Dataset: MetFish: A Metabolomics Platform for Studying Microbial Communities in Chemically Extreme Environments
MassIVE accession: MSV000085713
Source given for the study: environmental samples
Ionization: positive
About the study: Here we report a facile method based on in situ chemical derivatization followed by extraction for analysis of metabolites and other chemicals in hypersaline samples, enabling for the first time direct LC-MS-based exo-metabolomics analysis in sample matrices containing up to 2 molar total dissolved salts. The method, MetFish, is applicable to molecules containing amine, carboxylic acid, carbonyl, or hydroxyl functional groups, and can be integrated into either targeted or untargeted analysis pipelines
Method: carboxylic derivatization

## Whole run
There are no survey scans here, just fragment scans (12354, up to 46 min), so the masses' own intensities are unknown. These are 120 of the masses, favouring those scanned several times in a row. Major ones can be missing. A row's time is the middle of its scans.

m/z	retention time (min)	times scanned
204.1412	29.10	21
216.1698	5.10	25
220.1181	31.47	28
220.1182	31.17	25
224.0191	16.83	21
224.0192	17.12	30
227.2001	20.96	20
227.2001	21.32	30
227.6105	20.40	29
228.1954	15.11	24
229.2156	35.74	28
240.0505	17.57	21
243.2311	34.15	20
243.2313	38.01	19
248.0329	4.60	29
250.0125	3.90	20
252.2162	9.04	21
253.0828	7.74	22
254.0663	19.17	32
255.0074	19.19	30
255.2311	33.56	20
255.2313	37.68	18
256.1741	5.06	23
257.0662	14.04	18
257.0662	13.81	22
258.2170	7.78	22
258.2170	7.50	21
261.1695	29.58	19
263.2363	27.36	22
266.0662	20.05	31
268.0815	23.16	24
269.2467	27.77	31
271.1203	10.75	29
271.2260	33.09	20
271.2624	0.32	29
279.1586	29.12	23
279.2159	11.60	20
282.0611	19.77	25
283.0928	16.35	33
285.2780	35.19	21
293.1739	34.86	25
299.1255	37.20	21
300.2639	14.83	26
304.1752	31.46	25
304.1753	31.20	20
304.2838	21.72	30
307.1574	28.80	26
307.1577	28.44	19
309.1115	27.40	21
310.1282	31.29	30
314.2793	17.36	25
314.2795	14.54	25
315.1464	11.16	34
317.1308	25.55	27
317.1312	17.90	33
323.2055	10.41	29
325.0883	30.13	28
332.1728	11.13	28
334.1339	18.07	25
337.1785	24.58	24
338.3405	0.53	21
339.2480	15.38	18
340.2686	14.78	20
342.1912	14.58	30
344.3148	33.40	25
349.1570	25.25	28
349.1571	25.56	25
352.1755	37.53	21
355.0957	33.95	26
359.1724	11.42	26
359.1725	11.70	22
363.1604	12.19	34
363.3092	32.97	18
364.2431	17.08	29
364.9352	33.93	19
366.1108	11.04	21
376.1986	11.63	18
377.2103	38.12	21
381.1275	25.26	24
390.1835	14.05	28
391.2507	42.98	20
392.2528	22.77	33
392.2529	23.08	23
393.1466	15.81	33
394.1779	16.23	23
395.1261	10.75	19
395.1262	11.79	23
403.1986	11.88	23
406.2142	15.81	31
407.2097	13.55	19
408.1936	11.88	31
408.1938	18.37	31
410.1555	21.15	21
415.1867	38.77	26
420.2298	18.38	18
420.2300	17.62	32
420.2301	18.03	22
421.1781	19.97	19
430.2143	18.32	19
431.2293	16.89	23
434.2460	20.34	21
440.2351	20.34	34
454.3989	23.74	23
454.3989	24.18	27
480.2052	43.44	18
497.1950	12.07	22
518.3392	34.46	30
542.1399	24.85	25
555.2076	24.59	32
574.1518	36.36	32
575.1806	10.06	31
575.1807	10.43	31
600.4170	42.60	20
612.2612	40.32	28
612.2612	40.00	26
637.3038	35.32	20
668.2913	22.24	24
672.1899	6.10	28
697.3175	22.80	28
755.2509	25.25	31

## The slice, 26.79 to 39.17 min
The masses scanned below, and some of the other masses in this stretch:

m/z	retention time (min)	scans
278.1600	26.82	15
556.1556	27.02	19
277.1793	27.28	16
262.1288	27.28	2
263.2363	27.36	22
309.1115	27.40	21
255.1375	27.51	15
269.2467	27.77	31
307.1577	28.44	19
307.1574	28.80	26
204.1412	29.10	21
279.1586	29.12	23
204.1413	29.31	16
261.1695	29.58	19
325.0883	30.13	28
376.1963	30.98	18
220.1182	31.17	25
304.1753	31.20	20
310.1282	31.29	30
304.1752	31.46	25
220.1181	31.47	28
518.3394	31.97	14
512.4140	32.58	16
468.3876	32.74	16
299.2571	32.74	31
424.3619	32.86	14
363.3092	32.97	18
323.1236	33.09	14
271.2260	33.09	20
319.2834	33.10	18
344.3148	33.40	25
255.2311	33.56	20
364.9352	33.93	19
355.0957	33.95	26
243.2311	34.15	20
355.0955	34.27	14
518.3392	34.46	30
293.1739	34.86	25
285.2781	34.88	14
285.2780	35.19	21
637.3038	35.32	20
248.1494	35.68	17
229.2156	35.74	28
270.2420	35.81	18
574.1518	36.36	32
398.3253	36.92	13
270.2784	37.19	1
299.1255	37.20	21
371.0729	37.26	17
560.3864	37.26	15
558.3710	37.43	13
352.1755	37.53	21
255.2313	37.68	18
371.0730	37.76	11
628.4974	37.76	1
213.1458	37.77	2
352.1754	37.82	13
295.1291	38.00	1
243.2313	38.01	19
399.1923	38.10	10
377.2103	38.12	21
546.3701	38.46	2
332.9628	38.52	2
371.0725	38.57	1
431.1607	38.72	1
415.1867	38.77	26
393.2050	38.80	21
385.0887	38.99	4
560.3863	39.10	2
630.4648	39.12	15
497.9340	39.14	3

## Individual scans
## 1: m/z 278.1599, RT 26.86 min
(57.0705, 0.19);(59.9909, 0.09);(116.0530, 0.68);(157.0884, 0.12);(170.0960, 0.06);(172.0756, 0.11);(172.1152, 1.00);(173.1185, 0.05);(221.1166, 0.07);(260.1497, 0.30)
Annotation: Peaks explained: 172.1152 C9H18NS+, 116.0530 C5H10NS+, 59.9909 CH2NS+, 57.0705 C4H9+. C13H28NOS2+; most likely C13H27NOS2 as [M+H]+. No structure assigned.

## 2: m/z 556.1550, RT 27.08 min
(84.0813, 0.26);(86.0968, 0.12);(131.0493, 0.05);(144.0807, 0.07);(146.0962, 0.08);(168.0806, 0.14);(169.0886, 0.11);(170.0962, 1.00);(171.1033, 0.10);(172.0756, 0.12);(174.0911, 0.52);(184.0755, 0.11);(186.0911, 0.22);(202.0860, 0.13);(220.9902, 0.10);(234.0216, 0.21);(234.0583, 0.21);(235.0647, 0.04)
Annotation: Fragments: 174.0911 C11H12NO+, 170.0962 C12H12N+. Best ion formula, uncertain: C27H30N3O6S2+. Likely class: Naphthalenes.

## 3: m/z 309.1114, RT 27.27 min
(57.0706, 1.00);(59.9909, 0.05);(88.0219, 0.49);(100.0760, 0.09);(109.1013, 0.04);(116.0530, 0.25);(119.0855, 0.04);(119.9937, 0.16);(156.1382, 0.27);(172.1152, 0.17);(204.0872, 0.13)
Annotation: Best ion formula, uncertain: C11H21N2O6S+. The call may need more than this one scan.

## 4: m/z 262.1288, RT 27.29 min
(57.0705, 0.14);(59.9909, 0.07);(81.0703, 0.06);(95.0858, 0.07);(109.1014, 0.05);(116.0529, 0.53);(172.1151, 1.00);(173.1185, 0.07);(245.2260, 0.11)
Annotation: Peaks explained: 172.1151 C9H18NS+, 116.0529 C5H10NS+, 59.9909 CH2NS+, 57.0705 C4H9+. C12H24NOS2+; most likely C12H23NOS2 as [M+H]+. No structure assigned.
Possible structures for C12H23NOS2 [M+H]+ (probability): CCCCN(CCCC)C(=S)SCC(C)=O (in silico) 0.15; CCCCN(CCCC)C(=S)SCC1CO1 (in silico) 0.03; something else 0.82

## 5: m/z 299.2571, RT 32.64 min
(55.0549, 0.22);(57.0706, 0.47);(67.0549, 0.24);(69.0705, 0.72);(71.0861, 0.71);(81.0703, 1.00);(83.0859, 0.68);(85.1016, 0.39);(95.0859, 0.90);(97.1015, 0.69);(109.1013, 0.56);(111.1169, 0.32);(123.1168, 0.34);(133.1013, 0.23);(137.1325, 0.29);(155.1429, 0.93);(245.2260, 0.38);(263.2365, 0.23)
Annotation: Assigned product ions: 155.1429 C10H19O+, 81.0703 C6H9+. [M+H-H2O]+ of 9,10-Dihydroxystearic acid (C18H36O4); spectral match. CCCCCCCCC(O)C(O)CCCCCCCC(=O)O Shorthand FA 18:0;O2. The spectrum does not place double bonds or branches. (Fatty Acyls)

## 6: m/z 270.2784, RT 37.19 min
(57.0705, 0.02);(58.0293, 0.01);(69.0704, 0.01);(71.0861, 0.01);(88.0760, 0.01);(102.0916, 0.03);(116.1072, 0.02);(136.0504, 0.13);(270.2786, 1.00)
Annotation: Assigned ions: 116.1072 C6H14NO+, 102.0916 C5H12NO+, 57.0705 C4H9+. C17H36NO+; most likely C17H35NO as [M+H]+. No structure assigned.

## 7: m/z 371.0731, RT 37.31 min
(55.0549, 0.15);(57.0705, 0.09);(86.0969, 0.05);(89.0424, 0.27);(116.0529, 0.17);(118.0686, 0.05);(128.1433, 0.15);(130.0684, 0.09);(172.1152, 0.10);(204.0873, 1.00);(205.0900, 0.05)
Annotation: By mass alone: 128.1433 C8H18N+, 86.0969 C5H12N+, 57.0705 C4H9+.

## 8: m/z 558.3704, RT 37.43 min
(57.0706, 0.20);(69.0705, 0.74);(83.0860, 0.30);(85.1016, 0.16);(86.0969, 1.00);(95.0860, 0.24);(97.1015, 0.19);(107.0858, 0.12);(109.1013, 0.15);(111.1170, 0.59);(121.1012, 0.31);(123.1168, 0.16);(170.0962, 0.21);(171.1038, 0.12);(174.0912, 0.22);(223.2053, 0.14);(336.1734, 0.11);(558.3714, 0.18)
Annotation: Assigned ions: 121.1012 C9H13+, 111.1170 C8H15+, 95.0860 C7H11+, 86.0969 C5H12N+, 83.0860 C6H11+, 69.0705 C5H9+. Best ion formula, uncertain: C32H52N3O3S+.

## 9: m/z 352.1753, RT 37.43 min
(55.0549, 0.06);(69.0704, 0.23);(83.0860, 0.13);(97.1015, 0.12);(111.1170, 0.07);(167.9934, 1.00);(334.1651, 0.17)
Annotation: Fragment formulas: 167.9934 C7H6NS2+, 97.1015 C7H13+, 83.0860 C6H11+, 69.0704 C5H9+. Tentatively 1-(1,3-benzothiazol-2-ylsulfanyl)dodecan-2-ol, CCCCCCCCCCC(O)CSc1nc2ccccc2s1 or a related isomer (C19H29NOS2, [M+H]+). Likely class: Benzothiazoles.
Possible structures for C19H29NOS2 [M+H]+ (probability): 1-(1,3-benzothiazol-2-ylsulfanyl)dodecan-2-ol, CCCCCCCCCCC(O)CSc1nc2ccccc2s1 0.29; CCCCCCCCCC(C)(O)CSc1nc2ccccc2s1 (in silico) 0.03; something else 0.68

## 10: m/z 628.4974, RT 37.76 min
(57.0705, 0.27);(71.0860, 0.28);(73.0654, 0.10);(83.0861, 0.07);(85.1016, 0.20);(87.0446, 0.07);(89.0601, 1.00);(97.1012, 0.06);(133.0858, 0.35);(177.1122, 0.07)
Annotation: Assigned product ions: 133.0858 C6H13O3+, 89.0601 C4H9O2+. C32H70NO10+; most likely C32H66O10 as [M+NH4]+. No structure assigned. Likely class: Organooxygen compounds.

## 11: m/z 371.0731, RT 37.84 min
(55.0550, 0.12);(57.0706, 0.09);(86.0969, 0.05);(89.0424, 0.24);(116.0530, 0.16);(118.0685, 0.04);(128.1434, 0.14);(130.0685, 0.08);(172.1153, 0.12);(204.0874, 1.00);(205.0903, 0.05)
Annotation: By mass alone: 128.1434 C8H18N+, 86.0969 C5H12N+, 57.0706 C4H9+.

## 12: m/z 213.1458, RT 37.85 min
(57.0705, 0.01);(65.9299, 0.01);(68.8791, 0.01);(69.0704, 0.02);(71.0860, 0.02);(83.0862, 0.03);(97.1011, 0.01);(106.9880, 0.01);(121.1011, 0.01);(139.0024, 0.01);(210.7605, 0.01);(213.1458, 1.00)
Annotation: By mass alone: 71.0860 C5H11+, 57.0705 C4H9+.

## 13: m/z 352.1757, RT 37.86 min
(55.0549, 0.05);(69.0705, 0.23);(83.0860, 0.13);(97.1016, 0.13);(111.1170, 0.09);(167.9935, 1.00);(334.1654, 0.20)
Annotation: Fragment formulas: 334.1654 C19H28NS2+, 167.9935 C7H6NS2+, 111.1170 C8H15+, 97.1016 C7H13+, 83.0860 C6H11+, 69.0705 C5H9+. Tentatively 1-(1,3-benzothiazol-2-ylsulfanyl)dodecan-2-ol, CCCCCCCCCCC(O)CSc1nc2ccccc2s1 or a related isomer (C19H29NOS2, [M+H]+). Likely class: Benzothiazoles.
Possible structures for C19H29NOS2 [M+H]+ (probability): 1-(1,3-benzothiazol-2-ylsulfanyl)dodecan-2-ol, CCCCCCCCCCC(O)CSc1nc2ccccc2s1 0.29; CCCCCCCCCC(C)(O)CSc1nc2ccccc2s1 (in silico) 0.03; something else 0.68

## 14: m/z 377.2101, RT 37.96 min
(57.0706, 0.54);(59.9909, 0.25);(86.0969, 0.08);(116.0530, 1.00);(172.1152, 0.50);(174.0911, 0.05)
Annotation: Assigned ions: 172.1152 C9H18NS+, 116.0530 C5H10NS+, 59.9909 CH2NS+, 57.0706 C4H9+. Best ion formula, uncertain: C18H37N2S3+.

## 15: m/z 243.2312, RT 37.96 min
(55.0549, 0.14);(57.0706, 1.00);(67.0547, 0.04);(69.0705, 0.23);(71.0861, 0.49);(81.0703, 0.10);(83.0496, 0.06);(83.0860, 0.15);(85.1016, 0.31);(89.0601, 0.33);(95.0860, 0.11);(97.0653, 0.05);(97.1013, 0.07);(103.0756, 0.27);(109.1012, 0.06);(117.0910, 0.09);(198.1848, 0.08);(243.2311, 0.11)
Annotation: Fragment formulas: 85.1016 C6H13+, 71.0861 C5H11+, 57.0706 C4H9+. C15H31O2+; most likely C15H30O2 as [M+H]+. No structure assigned. Likely class: Fatty Acyls.
Possible structures for C15H30O2 [M+H]+ (probability): Pentadecanoic acid, CCCCCCCCCCCCCCC(=O)O 0.12; Methyl tetradecanoate, CCCCCCCCCCCCCC(=O)OC 0.04; something else 0.84

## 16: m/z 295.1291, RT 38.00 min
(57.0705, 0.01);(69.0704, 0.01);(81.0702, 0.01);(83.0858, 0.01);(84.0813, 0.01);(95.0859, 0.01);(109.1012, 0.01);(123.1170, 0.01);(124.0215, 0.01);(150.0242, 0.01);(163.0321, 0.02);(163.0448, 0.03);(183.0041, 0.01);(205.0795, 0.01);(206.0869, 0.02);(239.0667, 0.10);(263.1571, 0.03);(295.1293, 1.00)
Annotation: Fragment formulas: 239.0667 C11H15N2S2+, 163.0321 C8H7N2S+. C15H23N2S2+; most likely C15H22N2S2 as [M+H]+. No structure assigned.

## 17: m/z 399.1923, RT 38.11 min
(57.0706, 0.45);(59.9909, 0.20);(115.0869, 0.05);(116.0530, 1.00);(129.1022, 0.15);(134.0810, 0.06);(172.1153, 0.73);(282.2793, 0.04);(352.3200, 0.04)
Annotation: Fragments: 172.1153 C9H18NS+, 116.0530 C5H10NS+, 57.0706 C4H9+. Best ion formula, uncertain: C18H36N2NaS3+.
Possible structures for C18H36N2S3 [M+Na]+ (probability): dibutylcarbamothioyl N,N-dibutylcarbamodithioate, CCCCN(CCCC)C(=S)SC(=S)N(CCCC)CCCC 0.30; something else 0.70

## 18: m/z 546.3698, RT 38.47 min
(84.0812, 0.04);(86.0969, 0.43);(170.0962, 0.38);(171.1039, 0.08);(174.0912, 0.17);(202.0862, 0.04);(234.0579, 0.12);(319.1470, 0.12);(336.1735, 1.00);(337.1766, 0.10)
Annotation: Assigned ions: 234.0579 C12H12NO2S+, 202.0862 C12H12NO2+, 174.0912 C11H12NO+, 170.0962 C12H12N+, 86.0969 C5H12N+, 84.0812 C5H10N+. C31H52N3O3S+; most likely C31H51N3O3S as [M+H]+. No structure assigned.

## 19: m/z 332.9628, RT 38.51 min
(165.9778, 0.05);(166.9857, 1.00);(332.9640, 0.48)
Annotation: Possibly a dimer of the ion at 166.9857. Tentative formulas, best first: C10H6FN2O6S2+, score 0.52. Top candidate: [M+H]+ of C10H5FN2O6S2.

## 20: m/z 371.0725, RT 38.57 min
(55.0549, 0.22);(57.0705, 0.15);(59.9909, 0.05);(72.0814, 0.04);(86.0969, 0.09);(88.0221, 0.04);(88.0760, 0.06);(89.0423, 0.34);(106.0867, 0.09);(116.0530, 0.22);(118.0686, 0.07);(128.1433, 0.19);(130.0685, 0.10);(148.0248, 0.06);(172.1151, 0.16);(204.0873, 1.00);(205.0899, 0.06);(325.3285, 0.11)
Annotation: By mass alone: 128.1433 C8H18N+, 106.0867 C4H12NO2+, 88.0760 C4H10NO+, 86.0969 C5H12N+, 57.0705 C4H9+.

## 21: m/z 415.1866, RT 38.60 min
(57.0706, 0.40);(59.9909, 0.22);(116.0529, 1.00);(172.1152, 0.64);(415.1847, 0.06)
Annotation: C18H36N2NaOS3+; most likely C18H36N2OS3 as [M+Na]+. No structure assigned. This ion alone may not settle the call.

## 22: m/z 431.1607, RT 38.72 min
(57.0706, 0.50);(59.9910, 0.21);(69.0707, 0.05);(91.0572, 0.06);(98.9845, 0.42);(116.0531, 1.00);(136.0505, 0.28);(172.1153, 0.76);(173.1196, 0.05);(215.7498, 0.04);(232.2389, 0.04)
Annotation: C18H36KN2OS3+; most likely C18H36N2OS3 as [M+K]+. No structure assigned. This ion alone may not settle the call.

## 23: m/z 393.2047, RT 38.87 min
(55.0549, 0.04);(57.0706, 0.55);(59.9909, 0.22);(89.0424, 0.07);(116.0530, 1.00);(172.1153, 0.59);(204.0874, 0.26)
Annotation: Assigned ions: 172.1153 C9H18NS+, 116.0530 C5H10NS+, 57.0706 C4H9+. C18H37N2OS3+; most likely C18H36N2OS3 as [M+H]+. No structure assigned.
Possible structures for C18H36N2OS3 [M+H]+ (probability): CCCCN(CCCC)C(=O)SSC(=S)N(CCCC)CCCC (in silico) 0.16; CCCCN(CCCC)C(=S)S(=O)C(=S)N(CCCC)CCCC (in silico) 0.03; something else 0.81

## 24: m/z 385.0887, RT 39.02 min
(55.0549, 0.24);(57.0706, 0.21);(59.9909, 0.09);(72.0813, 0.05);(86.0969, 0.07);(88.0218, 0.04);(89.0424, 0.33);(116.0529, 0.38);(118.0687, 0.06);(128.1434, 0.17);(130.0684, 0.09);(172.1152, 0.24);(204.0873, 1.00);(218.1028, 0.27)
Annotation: By mass alone: 128.1434 C8H18N+, 86.0969 C5H12N+, 72.0813 C4H10N+.

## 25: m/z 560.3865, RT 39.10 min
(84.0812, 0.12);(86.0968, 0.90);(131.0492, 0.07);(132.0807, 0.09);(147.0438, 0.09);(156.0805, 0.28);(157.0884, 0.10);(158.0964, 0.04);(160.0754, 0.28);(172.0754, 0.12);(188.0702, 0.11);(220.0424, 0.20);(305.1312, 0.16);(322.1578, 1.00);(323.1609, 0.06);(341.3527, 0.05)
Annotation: Fragments: 160.0754 C10H10NO+, 86.0968 C5H12N+. C32H54N3O3S+; most likely C32H53N3O3S as [M+H]+. No structure assigned. Likely class: Naphthalenes.
Possible structures for C32H53N3O3S [M+H]+ (probability): CCCCCCCCCCCCCCCC(=O)NCCCCCNS(=O)(=O)c1cccc2c(NC)cccc12 (in silico) 0.20; something else 0.80

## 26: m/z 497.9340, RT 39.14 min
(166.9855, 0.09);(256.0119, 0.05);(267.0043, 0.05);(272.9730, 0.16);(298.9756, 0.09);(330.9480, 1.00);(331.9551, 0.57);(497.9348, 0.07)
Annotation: Likely inorganic or metal-containing ion.

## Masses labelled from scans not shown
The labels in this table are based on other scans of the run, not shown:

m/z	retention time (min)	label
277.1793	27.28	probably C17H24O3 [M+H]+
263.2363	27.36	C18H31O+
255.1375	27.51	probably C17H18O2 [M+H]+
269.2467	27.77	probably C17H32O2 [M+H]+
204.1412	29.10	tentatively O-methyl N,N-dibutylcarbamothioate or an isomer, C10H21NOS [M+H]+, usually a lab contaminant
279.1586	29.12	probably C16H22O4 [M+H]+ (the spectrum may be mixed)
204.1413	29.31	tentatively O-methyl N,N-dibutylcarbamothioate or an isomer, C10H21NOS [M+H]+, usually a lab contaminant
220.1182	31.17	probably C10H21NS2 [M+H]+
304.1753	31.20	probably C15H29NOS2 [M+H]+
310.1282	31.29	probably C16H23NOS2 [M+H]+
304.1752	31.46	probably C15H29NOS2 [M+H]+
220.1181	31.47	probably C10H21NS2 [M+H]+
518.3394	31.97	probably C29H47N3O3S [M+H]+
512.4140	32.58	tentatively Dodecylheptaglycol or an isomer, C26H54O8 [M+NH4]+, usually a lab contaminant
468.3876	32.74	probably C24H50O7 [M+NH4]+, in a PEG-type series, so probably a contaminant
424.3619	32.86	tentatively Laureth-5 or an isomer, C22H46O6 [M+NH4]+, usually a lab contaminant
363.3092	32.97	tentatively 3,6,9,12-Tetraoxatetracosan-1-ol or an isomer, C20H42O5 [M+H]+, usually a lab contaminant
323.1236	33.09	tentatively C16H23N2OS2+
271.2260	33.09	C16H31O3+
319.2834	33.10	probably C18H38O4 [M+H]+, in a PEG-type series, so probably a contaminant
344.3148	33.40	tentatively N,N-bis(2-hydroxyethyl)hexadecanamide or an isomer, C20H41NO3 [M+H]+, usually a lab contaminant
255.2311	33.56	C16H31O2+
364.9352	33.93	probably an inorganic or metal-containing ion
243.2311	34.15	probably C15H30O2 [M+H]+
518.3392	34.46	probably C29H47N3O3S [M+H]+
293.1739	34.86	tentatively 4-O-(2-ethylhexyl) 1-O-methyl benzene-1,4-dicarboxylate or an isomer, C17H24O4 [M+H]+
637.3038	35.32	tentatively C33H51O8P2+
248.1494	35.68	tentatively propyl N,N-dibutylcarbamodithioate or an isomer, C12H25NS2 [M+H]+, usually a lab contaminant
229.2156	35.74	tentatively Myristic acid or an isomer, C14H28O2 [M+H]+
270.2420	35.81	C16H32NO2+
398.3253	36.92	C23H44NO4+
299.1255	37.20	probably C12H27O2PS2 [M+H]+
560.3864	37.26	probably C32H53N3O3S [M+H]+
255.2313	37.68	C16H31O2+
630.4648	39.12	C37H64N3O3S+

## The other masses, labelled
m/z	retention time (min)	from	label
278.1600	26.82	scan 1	probably C13H27NOS2 [M+H]+
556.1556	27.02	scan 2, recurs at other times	tentatively C27H30N3O6S2+ (perhaps background, or a peak's tail)
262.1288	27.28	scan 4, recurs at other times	probably C12H23NOS2 [M+H]+ (perhaps background, or a peak's tail)
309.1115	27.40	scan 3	tentatively C11H21N2O6S+
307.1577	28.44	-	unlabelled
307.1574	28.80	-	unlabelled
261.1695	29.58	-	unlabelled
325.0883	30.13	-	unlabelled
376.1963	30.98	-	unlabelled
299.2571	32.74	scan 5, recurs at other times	putatively 9,10-Dihydroxystearic acid or an isomer, C18H36O4 [M+H-H2O]+ (perhaps background, or a peak's tail)
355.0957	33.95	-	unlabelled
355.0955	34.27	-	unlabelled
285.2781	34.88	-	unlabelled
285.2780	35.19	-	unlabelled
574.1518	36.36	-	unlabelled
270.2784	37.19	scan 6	probably C17H35NO [M+H]+
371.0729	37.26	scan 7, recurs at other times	unlabelled (perhaps background, or a peak's tail)
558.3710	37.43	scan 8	tentatively C32H52N3O3S+
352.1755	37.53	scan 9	tentatively 1-(1,3-benzothiazol-2-ylsulfanyl)dodecan-2-ol or an isomer, C19H29NOS2 [M+H]+
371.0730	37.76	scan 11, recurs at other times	unlabelled (perhaps background, or a peak's tail)
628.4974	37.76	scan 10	probably C32H66O10 [M+NH4]+
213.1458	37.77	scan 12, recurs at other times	unlabelled (perhaps background, or a peak's tail)
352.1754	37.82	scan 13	tentatively 1-(1,3-benzothiazol-2-ylsulfanyl)dodecan-2-ol or an isomer, C19H29NOS2 [M+H]+
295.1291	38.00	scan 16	probably C15H22N2S2 [M+H]+
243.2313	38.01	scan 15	probably C15H30O2 [M+H]+
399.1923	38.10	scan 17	tentatively C18H36N2NaS3+
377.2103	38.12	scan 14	tentatively C18H37N2S3+
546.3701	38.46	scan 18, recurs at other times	probably C31H51N3O3S [M+H]+ (perhaps background, or a peak's tail)
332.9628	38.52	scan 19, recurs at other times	unlabelled (perhaps background, or a peak's tail)
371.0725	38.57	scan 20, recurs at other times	unlabelled (perhaps background, or a peak's tail)
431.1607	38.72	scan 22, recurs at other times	probably C18H36N2OS3 [M+K]+ (perhaps background, or a peak's tail)
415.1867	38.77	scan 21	probably C18H36N2OS3 [M+Na]+
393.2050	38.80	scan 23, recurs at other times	probably C18H36N2OS3 [M+H]+ (perhaps background, or a peak's tail)
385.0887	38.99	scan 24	unlabelled
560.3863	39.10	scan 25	probably C32H53N3O3S [M+H]+
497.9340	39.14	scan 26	probably an inorganic or metal-containing ion